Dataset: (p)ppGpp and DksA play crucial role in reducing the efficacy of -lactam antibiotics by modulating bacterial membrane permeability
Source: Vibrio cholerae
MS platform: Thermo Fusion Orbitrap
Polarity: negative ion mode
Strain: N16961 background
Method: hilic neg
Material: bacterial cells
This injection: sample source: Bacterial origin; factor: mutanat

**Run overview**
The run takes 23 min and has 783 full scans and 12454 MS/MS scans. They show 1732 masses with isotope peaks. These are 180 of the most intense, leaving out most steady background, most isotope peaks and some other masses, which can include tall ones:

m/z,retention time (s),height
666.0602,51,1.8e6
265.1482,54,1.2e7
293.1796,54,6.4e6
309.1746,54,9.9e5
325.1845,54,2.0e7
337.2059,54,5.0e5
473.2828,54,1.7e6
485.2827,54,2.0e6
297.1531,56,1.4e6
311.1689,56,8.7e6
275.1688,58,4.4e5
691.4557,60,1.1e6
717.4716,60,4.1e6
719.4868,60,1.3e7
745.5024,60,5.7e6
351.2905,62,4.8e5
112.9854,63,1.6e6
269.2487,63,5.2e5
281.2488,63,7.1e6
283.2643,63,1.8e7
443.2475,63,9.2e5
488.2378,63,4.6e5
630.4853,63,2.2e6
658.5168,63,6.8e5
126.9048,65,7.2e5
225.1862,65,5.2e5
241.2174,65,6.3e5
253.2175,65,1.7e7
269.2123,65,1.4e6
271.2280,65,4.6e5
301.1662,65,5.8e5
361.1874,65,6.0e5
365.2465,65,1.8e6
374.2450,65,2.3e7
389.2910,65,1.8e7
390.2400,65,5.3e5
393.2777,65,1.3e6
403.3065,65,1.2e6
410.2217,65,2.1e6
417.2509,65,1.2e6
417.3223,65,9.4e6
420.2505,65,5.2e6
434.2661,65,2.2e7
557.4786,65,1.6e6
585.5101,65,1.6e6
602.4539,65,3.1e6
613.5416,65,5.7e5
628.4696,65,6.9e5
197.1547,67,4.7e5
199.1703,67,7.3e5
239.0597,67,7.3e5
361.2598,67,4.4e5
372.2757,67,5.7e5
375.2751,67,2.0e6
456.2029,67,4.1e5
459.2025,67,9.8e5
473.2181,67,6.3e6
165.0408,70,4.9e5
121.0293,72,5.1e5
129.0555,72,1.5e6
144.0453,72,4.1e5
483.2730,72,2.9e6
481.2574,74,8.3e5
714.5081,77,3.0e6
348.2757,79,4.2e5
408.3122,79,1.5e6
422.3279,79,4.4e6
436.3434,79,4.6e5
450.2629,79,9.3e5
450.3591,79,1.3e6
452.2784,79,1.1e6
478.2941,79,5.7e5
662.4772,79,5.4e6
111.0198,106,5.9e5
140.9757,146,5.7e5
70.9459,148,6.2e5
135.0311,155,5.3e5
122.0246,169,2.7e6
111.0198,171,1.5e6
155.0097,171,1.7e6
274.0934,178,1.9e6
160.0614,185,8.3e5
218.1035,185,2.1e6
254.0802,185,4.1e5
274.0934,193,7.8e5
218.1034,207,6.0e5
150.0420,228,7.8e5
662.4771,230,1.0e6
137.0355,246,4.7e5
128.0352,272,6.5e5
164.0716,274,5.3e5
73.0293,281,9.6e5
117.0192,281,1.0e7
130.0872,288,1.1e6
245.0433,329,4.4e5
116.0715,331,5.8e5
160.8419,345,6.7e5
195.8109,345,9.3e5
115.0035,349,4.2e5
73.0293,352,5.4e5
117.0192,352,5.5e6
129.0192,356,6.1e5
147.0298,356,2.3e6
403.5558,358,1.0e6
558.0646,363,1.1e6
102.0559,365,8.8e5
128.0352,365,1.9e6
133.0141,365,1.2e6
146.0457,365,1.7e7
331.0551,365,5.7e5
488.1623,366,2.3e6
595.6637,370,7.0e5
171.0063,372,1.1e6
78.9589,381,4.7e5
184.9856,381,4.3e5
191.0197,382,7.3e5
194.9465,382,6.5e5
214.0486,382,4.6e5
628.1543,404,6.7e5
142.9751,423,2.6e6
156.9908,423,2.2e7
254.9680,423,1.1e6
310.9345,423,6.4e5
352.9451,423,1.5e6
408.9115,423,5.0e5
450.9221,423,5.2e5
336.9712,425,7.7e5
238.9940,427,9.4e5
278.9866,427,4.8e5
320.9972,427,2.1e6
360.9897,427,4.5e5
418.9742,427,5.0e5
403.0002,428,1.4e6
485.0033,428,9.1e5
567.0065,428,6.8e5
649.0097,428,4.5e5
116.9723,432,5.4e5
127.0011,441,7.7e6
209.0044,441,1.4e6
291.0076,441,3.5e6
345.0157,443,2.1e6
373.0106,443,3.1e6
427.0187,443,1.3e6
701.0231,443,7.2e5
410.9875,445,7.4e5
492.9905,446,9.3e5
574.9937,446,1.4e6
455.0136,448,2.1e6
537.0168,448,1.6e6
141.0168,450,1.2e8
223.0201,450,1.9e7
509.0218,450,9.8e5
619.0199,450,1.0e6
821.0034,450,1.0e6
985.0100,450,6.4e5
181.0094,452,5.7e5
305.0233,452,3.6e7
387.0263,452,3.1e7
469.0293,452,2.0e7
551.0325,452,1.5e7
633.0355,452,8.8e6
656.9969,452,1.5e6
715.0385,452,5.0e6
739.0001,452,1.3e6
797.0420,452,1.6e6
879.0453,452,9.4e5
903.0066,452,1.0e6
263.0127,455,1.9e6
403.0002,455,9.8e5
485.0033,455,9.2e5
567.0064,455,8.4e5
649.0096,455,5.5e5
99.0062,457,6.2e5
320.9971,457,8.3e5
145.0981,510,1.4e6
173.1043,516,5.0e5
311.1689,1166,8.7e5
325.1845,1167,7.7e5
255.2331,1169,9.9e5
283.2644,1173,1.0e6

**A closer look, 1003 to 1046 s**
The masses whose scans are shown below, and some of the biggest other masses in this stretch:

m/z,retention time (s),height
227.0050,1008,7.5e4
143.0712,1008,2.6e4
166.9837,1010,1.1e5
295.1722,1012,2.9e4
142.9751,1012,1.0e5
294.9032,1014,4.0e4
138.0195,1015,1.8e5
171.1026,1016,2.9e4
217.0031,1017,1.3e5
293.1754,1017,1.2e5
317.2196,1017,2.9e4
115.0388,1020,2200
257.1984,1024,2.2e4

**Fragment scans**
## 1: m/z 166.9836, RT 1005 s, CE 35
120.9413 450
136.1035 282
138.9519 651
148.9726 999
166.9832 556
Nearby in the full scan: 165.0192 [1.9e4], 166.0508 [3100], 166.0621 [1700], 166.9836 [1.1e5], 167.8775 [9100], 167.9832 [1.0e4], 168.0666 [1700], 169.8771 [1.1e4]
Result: Likely inorganic or metal-containing ion. (p = 0.65)

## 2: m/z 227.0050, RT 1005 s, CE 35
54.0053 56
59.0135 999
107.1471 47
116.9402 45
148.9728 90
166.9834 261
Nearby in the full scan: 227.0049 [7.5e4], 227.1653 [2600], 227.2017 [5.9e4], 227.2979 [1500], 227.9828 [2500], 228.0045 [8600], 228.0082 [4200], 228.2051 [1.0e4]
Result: Mass differences fit C2H4O2 to 166.9834. Formula candidates: C6H11O5S2- 0.27. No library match.

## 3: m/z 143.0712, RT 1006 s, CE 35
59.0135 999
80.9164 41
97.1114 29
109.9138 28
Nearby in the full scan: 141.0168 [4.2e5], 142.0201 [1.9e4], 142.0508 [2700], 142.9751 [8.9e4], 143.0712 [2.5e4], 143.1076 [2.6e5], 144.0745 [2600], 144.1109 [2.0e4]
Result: Likely formula C7H12O3 ([M-H]-, ion C7H11O3-). (p = 0.82) The spectrum may be mixed.
Assigned peaks: 59.0135: C2H3O2- loss of C5H8O

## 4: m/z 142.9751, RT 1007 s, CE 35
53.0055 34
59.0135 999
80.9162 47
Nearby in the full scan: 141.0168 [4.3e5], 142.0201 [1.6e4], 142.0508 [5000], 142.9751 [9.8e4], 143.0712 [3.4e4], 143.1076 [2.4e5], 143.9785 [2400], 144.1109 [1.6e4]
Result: Ion formula probably C2H4ClO5-. This ion alone may not settle the call. (p = 0.78) The spectrum may be mixed.

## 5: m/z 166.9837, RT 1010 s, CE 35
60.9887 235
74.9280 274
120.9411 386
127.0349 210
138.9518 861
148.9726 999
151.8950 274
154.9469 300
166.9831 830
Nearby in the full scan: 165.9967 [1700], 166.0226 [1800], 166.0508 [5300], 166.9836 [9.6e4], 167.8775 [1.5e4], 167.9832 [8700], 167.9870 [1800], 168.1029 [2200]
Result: Likely inorganic or metal-containing ion. (p = 0.80)

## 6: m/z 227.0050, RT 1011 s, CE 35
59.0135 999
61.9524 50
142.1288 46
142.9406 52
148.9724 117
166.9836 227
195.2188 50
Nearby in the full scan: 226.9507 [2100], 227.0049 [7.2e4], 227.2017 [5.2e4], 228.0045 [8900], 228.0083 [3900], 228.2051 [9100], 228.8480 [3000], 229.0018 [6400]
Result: Mass differences fit C2H4O2 to 166.9836. Formula candidates: C6H11O5S2- 0.35. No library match.

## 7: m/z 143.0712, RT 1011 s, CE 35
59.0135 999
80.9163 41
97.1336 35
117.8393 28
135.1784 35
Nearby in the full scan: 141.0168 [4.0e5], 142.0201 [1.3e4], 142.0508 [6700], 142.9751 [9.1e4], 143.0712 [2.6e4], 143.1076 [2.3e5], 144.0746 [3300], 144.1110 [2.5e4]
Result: Likely formula C7H12O3 ([M-H]-, ion C7H11O3-). (p = 0.88) The spectrum may be mixed.
Assigned peaks: 59.0135: C2H3O2- loss of C5H8O

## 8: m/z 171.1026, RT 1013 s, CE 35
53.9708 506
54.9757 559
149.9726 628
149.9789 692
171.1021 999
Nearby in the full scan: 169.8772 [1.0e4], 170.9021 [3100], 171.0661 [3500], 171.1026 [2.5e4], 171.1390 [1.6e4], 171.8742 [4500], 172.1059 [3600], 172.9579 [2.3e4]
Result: Ion formula probably C9H15O3-. This scan alone may not settle the call. Much of the strong signal is not assigned to this ion.

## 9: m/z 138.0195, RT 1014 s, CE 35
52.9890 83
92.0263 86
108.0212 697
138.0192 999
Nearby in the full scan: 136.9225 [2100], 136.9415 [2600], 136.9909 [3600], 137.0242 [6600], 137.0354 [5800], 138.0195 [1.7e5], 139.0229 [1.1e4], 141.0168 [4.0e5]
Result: Likely formula C6H5NO3 ([M-H]-, ion C6H4NO3-).

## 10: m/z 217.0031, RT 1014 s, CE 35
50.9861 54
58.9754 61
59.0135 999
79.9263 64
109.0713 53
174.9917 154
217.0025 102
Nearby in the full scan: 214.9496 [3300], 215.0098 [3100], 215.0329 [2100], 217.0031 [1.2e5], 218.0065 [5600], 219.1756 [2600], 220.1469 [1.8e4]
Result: Mass differences fit C2H2O to 174.9917. Formula candidates: C4H11O6P2- 0.08. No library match.

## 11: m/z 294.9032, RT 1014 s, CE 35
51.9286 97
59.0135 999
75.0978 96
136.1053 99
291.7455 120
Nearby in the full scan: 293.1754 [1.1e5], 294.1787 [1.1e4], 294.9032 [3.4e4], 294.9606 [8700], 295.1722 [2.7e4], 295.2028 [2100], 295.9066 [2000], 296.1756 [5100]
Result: Reads as salt cluster ion (C4H6O8ClK2-). This scan alone may not settle the call. (p = 0.95) The spectrum may be mixed.

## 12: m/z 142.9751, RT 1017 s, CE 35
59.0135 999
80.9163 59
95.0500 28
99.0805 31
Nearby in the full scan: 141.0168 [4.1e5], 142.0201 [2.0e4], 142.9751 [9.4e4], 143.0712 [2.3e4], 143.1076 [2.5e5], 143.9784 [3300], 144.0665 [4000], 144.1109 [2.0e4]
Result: Ion formula probably C2H4ClO5-. This ion alone may not settle the call. (p = 0.67) The spectrum may be mixed.

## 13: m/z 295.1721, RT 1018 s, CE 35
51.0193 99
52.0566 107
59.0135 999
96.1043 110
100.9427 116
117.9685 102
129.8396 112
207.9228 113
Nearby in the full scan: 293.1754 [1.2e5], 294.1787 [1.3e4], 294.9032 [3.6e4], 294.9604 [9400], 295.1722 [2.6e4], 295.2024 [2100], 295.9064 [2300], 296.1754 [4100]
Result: Ion formula probably C17H25O4-. What was isolated is the M+2 isotope of that ion. (p = 0.76) The spectrum may be mixed.

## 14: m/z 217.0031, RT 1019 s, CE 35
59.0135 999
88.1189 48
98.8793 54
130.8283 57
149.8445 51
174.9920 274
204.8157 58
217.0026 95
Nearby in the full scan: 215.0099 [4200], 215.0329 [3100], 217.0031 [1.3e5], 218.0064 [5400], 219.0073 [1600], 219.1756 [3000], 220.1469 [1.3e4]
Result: Mass differences fit C2H2O to 174.9920. Formula candidates: C4H11O6P2- 0.29. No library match.

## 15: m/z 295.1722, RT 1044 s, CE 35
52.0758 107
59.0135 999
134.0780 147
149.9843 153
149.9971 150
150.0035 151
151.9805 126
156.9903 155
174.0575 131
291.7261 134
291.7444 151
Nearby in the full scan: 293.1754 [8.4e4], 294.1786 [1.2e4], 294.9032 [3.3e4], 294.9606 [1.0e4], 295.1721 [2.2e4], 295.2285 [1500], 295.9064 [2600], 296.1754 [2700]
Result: Ion formula probably C17H25O4-. What was isolated is the M+2 isotope of that ion. The spectrum may be mixed.

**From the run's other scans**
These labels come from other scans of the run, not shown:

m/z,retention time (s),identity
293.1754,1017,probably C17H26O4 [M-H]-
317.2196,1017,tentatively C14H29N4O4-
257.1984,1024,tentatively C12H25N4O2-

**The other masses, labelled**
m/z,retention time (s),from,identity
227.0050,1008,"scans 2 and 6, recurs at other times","unassigned (perhaps background, or a peak's tail)"
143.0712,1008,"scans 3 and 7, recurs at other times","probably C7H12O3 [M-H]- (the spectrum may be mixed) (perhaps background, or a peak's tail)"
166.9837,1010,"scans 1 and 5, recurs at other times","probably an inorganic or metal-containing ion (perhaps background, or a peak's tail)"
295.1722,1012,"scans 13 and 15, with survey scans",probably an isotope peak of 293.1754
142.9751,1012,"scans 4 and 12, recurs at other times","tentatively C2H4ClO5- (the spectrum may be mixed) (perhaps background, or a peak's tail)"
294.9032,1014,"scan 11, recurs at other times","probably a salt cluster ion (perhaps background, or a peak's tail)"
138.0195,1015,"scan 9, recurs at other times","probably C6H5NO3 [M-H]- (perhaps background, or a peak's tail)"
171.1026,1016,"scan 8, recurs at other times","tentatively C9H15O3- (the spectrum may be mixed) (perhaps background, or a peak's tail)"
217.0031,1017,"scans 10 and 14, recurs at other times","unassigned (perhaps background, or a peak's tail)"
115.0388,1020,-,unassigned